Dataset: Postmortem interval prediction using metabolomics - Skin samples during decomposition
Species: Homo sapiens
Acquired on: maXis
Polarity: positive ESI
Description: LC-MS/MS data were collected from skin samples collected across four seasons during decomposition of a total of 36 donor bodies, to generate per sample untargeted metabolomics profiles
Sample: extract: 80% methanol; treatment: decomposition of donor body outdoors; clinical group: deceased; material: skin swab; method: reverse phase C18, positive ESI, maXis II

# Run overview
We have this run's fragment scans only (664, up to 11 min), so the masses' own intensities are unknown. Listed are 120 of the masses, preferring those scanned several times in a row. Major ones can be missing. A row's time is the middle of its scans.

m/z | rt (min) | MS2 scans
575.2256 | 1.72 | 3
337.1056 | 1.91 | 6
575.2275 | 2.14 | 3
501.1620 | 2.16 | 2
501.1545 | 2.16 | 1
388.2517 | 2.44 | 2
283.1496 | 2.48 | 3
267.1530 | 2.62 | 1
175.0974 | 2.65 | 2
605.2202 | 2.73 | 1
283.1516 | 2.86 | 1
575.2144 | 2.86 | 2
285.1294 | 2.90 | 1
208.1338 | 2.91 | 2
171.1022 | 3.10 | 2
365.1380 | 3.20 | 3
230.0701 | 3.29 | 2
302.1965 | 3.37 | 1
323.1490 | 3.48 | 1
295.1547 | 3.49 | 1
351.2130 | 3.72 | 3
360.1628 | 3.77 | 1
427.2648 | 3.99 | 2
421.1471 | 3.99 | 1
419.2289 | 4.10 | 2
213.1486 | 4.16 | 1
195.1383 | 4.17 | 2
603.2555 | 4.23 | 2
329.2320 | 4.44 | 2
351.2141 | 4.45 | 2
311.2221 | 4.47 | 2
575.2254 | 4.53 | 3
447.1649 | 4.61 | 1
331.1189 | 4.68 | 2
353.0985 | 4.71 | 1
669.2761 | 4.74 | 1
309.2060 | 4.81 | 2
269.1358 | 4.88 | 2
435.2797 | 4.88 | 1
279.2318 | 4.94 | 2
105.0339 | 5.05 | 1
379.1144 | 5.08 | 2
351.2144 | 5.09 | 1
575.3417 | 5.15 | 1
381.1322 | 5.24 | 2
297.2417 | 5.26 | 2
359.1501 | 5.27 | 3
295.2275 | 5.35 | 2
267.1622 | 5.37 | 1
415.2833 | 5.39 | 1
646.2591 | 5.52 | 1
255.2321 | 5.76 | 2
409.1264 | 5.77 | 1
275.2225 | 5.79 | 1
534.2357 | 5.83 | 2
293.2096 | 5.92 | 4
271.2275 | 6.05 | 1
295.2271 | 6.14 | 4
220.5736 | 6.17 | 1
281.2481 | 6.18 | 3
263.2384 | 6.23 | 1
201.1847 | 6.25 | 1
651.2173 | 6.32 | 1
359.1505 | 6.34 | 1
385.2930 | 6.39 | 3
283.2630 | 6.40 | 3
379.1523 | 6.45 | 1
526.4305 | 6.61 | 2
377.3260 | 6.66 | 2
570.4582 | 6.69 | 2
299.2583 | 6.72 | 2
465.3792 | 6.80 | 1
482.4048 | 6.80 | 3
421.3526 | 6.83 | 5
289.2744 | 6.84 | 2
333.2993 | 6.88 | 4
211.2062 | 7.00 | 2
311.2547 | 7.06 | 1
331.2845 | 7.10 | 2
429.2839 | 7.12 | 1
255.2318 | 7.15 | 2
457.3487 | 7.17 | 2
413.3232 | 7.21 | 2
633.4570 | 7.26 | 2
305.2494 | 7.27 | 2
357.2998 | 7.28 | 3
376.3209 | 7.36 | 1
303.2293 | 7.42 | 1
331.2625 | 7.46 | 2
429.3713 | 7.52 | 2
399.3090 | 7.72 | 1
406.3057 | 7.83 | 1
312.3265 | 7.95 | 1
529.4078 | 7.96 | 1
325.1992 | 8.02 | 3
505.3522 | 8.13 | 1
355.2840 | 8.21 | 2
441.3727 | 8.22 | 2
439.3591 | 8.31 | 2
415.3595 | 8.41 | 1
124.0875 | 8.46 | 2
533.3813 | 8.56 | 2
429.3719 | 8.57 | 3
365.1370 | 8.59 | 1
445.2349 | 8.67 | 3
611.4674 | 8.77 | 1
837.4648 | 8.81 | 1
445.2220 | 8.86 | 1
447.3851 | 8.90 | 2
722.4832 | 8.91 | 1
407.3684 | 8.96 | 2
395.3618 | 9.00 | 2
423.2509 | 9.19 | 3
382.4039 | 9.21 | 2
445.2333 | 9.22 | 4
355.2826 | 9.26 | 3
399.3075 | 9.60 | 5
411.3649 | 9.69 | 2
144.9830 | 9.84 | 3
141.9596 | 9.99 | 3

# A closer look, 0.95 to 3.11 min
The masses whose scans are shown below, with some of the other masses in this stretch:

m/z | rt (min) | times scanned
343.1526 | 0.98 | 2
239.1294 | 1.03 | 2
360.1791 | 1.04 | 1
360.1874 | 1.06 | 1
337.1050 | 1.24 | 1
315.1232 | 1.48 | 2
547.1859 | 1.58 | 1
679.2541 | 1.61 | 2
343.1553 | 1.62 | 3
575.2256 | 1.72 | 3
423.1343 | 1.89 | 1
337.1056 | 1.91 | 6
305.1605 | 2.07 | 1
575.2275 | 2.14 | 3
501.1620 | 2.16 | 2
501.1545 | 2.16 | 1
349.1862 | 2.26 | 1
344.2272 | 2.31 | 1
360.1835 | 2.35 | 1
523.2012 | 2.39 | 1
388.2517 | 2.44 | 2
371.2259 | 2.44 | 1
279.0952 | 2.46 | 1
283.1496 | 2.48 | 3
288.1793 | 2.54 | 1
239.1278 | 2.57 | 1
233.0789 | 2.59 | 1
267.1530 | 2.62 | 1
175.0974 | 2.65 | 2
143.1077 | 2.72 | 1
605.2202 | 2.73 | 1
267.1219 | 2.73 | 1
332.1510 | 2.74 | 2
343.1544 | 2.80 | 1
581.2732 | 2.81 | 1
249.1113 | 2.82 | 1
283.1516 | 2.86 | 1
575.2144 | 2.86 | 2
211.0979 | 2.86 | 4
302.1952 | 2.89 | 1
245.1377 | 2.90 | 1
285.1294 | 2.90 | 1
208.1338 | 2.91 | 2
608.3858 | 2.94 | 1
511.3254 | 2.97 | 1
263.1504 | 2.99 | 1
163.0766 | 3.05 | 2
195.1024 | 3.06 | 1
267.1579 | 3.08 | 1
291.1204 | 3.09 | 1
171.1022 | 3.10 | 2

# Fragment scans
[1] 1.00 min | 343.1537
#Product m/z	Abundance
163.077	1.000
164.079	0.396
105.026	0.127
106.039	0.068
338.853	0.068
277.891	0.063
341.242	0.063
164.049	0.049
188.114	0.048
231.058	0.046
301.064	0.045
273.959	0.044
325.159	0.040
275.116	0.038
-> Tentatively Di(propylene glycol) dibenzoate, CC(COCC(C)OC(=O)c1ccccc1)OC(=O)c1ccccc1 (C20H22O5, [M+H]+). This scan alone may not settle the call.
Possible structures for C20H22O5 [M+H]+ (probability):
- Di(propylene glycol) dibenzoate, CC(COCC(C)OC(=O)c1ccccc1)OC(=O)c1ccccc1 56%
- 2-(2-benzoyloxypropoxy)propyl benzoate, CC(COC(=O)c1ccccc1)OCC(C)OC(=O)c1ccccc1 8%
- 3-(3-benzoyloxypropoxy)propyl benzoate, O=C(OCCCOCCCOC(=O)c1ccccc1)c1ccccc1 5%
- something else 31%
Peak formulas, by exact mass:
- 163.077 C10H11O2+ (loss of C10H12O3)

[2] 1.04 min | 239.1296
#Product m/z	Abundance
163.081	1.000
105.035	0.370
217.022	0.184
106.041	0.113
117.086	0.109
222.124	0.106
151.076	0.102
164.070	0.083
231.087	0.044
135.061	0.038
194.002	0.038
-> The ion is C13H19O4+. This scan alone may not settle the call. Some main peaks are unassigned, so the spectrum may be mixed.

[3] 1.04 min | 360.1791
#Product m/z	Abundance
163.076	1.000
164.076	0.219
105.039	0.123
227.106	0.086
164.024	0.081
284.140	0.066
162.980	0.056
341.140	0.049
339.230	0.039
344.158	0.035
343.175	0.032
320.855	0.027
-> [M+NH4]+ of C20H22O5; probably Di(propylene glycol) dibenzoate, CC(COCC(C)OC(=O)c1ccccc1)OC(=O)c1ccccc1 or a near isomer.
Possible structures for C20H22O5 [M+NH4]+ (probability):
- Di(propylene glycol) dibenzoate, CC(COCC(C)OC(=O)c1ccccc1)OC(=O)c1ccccc1 48%
- 2-(2-benzoyloxypropoxy)propyl benzoate, CC(COC(=O)c1ccccc1)OCC(C)OC(=O)c1ccccc1 19%
- 2-(1-benzoyloxypropan-2-yloxy)propyl benzoate, CC(COC(=O)c1ccccc1)OC(C)COC(=O)c1ccccc1 9%
- 3-(3-benzoyloxypropoxy)propyl benzoate, O=C(OCCCOCCCOC(=O)c1ccccc1)c1ccccc1 6%
- something else 18%
Peak formulas, by exact mass:
- 163.076 C10H11O2+ (loss of C10H15NO3)
- 227.106 C15H15O2+ (loss of C5H11NO3)

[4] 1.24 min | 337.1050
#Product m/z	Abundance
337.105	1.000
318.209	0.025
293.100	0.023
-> Ion formula probably C18H18NaO5+. This ion alone may not settle the call.

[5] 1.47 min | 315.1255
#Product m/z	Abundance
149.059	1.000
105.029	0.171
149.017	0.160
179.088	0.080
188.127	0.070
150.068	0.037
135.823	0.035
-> [M+H]+ of C18H18O5, probably Diethylene glycol dibenzoate, O=C(OCCOCCOC(=O)c1ccccc1)c1ccccc1.
Possible structures for C18H18O5 [M+H]+ (probability):
- Diethylene glycol dibenzoate, O=C(OCCOCCOC(=O)c1ccccc1)c1ccccc1 81%
- something else 19%
Peak formulas, by exact mass:
- 149.059 C9H9O2+ (loss of C9H10O3)

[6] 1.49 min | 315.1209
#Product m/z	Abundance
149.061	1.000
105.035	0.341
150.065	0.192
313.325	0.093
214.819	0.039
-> [M+H]+ of C18H18O5, probably Diethylene glycol dibenzoate, O=C(OCCOCCOC(=O)c1ccccc1)c1ccccc1.
Possible structures for C18H18O5 [M+H]+ (probability):
- Diethylene glycol dibenzoate, O=C(OCCOCCOC(=O)c1ccccc1)c1ccccc1 84%
- something else 16%
Peak formulas, by exact mass:
- 105.035 C7H5O+ benzoyl
- 149.061 C9H9O2+ (loss of C9H10O3)

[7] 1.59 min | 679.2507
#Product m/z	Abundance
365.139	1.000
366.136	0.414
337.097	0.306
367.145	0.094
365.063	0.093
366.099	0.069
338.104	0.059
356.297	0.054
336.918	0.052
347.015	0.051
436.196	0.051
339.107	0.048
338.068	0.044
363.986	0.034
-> Ion formula probably C35H35N8O5S+. This scan alone may not settle the call.
Possible structures for C35H34N8O5S [M+H]+ (probability):
- [C-]#[N+]C(=Cc1cc2c(s1)-c1ccc(N(C)CCOC(=O)NCc3ccc(COc4nc(N)nc5nc[nH]c45)cc3)cc1C2(C)C)C(=O)OC 14%
- COC(=O)C(C#N)=Cc1cc2c(s1)-c1ccc(N(C)CCOC(=O)NCc3ccc(COc4nc(N)nc5nc[nH]c45)cc3)cc1C2(C)C 7%
- something else 79%

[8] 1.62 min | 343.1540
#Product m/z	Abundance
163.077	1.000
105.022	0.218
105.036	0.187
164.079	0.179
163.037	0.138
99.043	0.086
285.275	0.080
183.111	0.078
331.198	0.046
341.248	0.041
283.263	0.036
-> [M+H]+ of C20H22O5, probably Di(propylene glycol) dibenzoate, CC(COCC(C)OC(=O)c1ccccc1)OC(=O)c1ccccc1. This scan alone may not settle the call.
Possible structures for C20H22O5 [M+H]+ (probability):
- Di(propylene glycol) dibenzoate, CC(COCC(C)OC(=O)c1ccccc1)OC(=O)c1ccccc1 76%
- something else 24%
Peak formulas, by exact mass:
- 99.043 C5H7O2+
- 163.077 C10H11O2+ (loss of C10H12O3)

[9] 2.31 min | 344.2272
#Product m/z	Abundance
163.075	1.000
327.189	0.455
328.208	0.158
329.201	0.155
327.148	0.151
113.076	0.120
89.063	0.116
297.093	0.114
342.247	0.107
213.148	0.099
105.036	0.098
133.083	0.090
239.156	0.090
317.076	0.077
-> The ion is C14H34NO8+. This scan alone may not settle the call.

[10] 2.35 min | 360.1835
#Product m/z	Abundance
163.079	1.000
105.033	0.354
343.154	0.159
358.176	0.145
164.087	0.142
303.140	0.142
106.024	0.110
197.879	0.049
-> The ion is C20H26NO5+. This scan alone may not settle the call. Some main peaks are unassigned, so the spectrum may be mixed.

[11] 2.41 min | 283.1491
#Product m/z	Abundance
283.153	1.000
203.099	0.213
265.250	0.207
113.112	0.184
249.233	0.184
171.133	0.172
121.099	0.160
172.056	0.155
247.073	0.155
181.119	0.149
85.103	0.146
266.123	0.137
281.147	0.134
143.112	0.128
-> Neutral losses: NH3 to 266.123, C6H10O5 to 121.099. Low-mass fragments fit 85.103 C6H13+. No formula scored well. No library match.

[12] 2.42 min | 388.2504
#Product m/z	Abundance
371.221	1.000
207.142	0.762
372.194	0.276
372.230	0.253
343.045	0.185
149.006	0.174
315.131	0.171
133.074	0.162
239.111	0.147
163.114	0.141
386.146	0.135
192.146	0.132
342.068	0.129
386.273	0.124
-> Ion formula probably C16H38NO9+. This scan alone may not settle the call. Some main peaks are unassigned, so the spectrum may be mixed.

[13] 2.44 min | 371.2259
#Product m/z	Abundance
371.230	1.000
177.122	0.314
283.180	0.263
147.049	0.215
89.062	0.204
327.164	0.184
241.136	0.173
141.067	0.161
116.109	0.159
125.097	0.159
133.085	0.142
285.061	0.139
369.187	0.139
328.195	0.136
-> Ion formula probably C16H35O9+. This scan alone may not settle the call.

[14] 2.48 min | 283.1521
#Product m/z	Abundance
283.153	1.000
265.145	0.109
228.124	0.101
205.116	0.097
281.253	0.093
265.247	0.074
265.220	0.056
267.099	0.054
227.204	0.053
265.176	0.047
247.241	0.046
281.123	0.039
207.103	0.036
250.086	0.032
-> Ion formula probably C15H23O5+. This scan alone may not settle the call.

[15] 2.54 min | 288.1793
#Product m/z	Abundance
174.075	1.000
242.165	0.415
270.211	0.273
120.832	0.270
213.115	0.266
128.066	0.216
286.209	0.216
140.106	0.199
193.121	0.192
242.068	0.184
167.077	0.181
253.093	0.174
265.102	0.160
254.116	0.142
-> The ion is C14H26NO5+. This scan alone may not settle the call.

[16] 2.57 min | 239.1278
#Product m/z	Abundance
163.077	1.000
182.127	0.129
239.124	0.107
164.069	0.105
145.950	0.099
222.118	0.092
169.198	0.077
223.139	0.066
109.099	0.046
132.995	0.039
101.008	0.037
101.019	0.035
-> Likely formula C13H18O4 ([M+H]+, ion C13H19O4+). This scan alone may not settle the call.
Peak formulas, by exact mass:
- 163.077 C10H11O2+ (loss of C3H8O2)

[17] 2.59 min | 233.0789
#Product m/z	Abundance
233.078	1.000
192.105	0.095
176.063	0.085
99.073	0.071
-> Ion formula probably C11H14NaO4+. This scan alone may not settle the call.

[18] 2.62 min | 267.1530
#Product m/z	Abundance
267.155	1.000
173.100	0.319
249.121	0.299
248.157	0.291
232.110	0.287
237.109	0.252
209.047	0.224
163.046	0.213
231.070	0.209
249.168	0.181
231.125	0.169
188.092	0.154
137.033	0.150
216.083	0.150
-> Ion formula probably C13H24NaO4+. This scan alone may not settle the call.

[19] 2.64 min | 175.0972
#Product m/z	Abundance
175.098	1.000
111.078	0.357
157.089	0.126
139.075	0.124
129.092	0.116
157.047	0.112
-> Likely formula C8H14O4 ([M+H]+, ion C8H15O4+).

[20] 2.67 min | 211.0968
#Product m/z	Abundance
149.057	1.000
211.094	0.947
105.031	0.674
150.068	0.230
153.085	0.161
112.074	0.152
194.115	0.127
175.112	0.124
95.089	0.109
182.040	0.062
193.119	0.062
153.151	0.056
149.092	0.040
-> The ion is C11H15O4+. This scan alone may not settle the call.

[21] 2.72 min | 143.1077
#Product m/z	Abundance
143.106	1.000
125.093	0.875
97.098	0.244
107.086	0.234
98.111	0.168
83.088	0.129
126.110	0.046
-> Ion formula probably C8H15O2+. This scan alone may not settle the call. Some main peaks are unassigned, so the spectrum may be mixed.

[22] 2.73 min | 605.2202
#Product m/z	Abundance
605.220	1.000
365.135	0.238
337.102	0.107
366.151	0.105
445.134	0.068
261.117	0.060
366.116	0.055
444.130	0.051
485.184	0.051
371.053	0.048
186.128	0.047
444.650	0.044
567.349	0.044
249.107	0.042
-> [M+Na]+ of C28H38O13; a weak lead is Lyoniresinol 9'-glucoside, COc1cc(C2c3c(cc(OC)c(O)c3OC)CC(CO)C2COC2OC(CO)C(O)C(O)C2O)cc(OC)c1O or something close to it. This scan alone may not settle the call.
Peak formulas, by exact mass:
- 249.107 C12H18NaO4+
- 365.135 C20H22NaO5+
- 485.184 C26H29O9+
- 605.220 C28H38NaO13+ precursor

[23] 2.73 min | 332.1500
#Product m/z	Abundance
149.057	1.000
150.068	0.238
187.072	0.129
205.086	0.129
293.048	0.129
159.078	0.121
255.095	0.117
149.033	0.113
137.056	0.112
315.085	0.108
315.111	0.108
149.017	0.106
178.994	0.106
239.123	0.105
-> The ion is C18H22NO5+. This scan alone may not settle the call. Some main peaks are unassigned, so the spectrum may be mixed.

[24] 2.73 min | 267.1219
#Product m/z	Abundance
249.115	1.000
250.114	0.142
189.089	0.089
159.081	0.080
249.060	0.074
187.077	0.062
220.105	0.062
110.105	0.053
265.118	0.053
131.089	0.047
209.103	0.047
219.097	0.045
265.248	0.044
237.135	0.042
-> Ion formula probably C14H19O5+. Possibly formed in the source.
Peak formulas, by exact mass:
- 159.081 C11H11O+ (loss of C3H8O4)
- 187.077 C12H11O2+
- 189.089 C12H13O2+ (loss of C2H6O3)
- 249.115 C14H17O4+ (loss of H2O)

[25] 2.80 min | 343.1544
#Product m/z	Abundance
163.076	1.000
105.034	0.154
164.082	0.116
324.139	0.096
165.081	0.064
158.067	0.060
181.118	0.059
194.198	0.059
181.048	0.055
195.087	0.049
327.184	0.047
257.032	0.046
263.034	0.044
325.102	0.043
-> [M+H]+ of C20H22O5; probably Di(propylene glycol) dibenzoate, CC(COCC(C)OC(=O)c1ccccc1)OC(=O)c1ccccc1 or a near isomer.
Possible structures for C20H22O5 [M+H]+ (probability):
- Di(propylene glycol) dibenzoate, CC(COCC(C)OC(=O)c1ccccc1)OC(=O)c1ccccc1 43%
- 2-(2-benzoyloxypropoxy)propyl benzoate, CC(COC(=O)c1ccccc1)OCC(C)OC(=O)c1ccccc1 9%
- 3-(3-benzoyloxypropoxy)propyl benzoate, O=C(OCCCOCCCOC(=O)c1ccccc1)c1ccccc1 6%
- something else 42%
Peak formulas, by exact mass:
- 105.034 C7H5O+
- 163.076 C10H11O2+ (loss of C10H12O3)
- 181.048 C9H9O4+ (loss of C11H14O)

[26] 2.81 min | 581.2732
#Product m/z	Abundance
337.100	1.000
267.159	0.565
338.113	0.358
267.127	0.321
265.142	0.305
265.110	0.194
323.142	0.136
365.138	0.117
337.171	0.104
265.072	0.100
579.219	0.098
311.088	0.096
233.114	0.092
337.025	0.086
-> Ion formula probably C31H42NaO9+. This scan alone may not settle the call. Some main peaks are unassigned, so the spectrum may be mixed.

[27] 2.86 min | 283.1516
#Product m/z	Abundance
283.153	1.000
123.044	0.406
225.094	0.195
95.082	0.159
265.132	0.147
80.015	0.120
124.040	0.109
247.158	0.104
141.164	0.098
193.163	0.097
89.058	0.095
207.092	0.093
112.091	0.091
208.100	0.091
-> Ion formula probably C15H23O5+. This scan alone may not settle the call.

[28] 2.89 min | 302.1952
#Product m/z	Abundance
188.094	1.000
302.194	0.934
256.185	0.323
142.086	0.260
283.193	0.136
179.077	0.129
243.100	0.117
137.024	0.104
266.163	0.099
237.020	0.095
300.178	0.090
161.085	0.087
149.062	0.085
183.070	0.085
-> The ion is C15H28NO5+. This scan alone may not settle the call. Some main peaks are unassigned, so the spectrum may be mixed.

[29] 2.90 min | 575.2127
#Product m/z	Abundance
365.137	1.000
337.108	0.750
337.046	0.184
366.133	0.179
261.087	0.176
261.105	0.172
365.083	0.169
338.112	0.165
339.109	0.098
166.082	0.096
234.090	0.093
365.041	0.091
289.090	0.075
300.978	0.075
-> Ion formula probably C27H36NaO12+. This scan alone may not settle the call.
Peak formulas, by exact mass:
- 261.087 C16H14NaO2+
- 300.978 C8H6NaO11+
- 339.109 C16H19O8+
- 365.137 C20H22NaO5+

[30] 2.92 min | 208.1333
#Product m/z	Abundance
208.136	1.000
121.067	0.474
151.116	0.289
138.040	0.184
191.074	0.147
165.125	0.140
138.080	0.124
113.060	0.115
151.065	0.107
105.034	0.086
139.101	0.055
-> The ion is C12H18NO2+. This scan alone may not settle the call.

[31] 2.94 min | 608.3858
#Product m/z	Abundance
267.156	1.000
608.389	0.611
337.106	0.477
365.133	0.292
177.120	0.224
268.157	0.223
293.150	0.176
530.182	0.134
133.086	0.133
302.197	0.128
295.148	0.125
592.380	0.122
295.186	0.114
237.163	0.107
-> Ion formula probably C26H58NO14+. This scan alone may not settle the call. Some main peaks are unassigned, so the spectrum may be mixed.

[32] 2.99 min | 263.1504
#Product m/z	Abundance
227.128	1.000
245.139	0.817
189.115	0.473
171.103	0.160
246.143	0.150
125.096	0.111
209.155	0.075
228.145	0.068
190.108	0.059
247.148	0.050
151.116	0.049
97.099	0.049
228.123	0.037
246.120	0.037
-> Likely formula C12H22O6 ([M+H]+, ion C12H23O6+). This scan alone may not settle the call.
Peak formulas, by exact mass:
- 125.096 C8H13O+ (loss of C4H10O5)
- 171.103 C9H15O3+ (loss of C3H8O3)
- 227.128 C12H19O4+ (loss of 2 H2O)
- 245.139 C12H21O5+ (loss of H2O)

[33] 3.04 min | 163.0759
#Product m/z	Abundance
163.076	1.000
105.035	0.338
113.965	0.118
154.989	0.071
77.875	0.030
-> Ion formula probably C10H11O2+.
Peak formulas, by exact mass:
- 105.035 C7H5O+ (loss of C3H6O)
- 163.076 C10H11O2+ precursor

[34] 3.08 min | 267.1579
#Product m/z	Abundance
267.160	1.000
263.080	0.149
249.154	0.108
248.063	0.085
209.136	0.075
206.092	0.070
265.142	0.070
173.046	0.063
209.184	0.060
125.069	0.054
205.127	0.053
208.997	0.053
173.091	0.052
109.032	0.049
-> The ion is C15H23O4+. This scan alone may not settle the call.

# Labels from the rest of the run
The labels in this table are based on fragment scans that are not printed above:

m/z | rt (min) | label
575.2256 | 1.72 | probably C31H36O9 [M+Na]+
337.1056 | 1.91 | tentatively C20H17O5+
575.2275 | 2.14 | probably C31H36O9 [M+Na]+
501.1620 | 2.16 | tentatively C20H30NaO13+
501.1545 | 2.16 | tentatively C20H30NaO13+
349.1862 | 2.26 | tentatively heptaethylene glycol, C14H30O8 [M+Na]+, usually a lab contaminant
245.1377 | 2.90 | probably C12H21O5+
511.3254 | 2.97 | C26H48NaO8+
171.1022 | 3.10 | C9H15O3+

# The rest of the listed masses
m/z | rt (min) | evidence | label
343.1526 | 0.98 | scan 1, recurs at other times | tentatively Di(propylene glycol) dibenzoate, C20H22O5 [M+H]+, usually a lab contaminant (perhaps background, or a peak's tail)
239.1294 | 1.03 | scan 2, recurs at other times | probably C13H19O4+ (the spectrum may be mixed) (perhaps background, or a peak's tail)
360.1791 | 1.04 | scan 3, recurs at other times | likely Di(propylene glycol) dibenzoate or an isomer, C20H22O5 [M+NH4]+, usually a lab contaminant (perhaps background, or a peak's tail)
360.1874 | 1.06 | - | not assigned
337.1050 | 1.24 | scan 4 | tentatively C18H18NaO5+
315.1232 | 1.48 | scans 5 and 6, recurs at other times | likely Diethylene glycol dibenzoate, C18H18O5 [M+H]+, usually a lab contaminant (perhaps background, or a peak's tail)
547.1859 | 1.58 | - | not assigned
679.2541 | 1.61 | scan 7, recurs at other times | tentatively C35H35N8O5S+ (perhaps background, or a peak's tail)
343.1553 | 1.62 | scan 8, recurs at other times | likely Di(propylene glycol) dibenzoate, C20H22O5 [M+H]+, usually a lab contaminant (perhaps background, or a peak's tail)
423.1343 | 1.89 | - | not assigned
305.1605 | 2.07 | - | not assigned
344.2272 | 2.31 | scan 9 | probably C14H34NO8+
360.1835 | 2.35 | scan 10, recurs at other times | probably C20H26NO5+ (the spectrum may be mixed) (perhaps background, or a peak's tail)
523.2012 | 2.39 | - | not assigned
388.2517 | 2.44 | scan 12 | tentatively C16H38NO9+ (the spectrum may be mixed)
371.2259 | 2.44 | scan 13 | tentatively C16H35O9+
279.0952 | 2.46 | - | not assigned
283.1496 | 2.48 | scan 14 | tentatively C15H23O5+
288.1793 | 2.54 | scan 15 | probably C14H26NO5+
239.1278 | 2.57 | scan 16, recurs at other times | probably C13H18O4 [M+H]+ (perhaps background, or a peak's tail)
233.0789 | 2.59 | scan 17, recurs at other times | tentatively C11H14NaO4+ (perhaps background, or a peak's tail)
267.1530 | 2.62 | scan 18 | tentatively C13H24NaO4+
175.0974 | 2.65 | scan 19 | probably C8H14O4 [M+H]+
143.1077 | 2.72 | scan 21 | tentatively C8H15O2+ (the spectrum may be mixed)
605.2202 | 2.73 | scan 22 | tentatively Lyoniresinol 9'-glucoside or an isomer, C28H38O13 [M+Na]+
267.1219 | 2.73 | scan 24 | tentatively C14H19O5+
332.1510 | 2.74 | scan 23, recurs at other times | probably C18H22NO5+ (the spectrum may be mixed) (perhaps background, or a peak's tail)
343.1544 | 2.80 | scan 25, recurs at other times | likely Di(propylene glycol) dibenzoate or an isomer, C20H22O5 [M+H]+, usually a lab contaminant (perhaps background, or a peak's tail)
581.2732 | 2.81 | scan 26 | tentatively C31H42NaO9+ (the spectrum may be mixed)
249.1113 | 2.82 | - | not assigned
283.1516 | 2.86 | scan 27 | tentatively C15H23O5+
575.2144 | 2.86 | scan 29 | tentatively C27H36NaO12+
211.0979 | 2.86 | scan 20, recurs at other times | probably C11H15O4+ (perhaps background, or a peak's tail)
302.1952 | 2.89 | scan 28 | probably C15H28NO5+ (the spectrum may be mixed)
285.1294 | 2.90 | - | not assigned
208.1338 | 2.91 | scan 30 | probably C12H18NO2+
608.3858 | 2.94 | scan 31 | tentatively C26H58NO14+ (the spectrum may be mixed)
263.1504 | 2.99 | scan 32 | probably C12H22O6 [M+H]+
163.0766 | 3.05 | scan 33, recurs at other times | tentatively C10H11O2+ (perhaps background, or a peak's tail)
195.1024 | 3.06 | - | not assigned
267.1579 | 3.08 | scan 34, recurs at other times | probably C15H23O4+ (perhaps background, or a peak's tail)
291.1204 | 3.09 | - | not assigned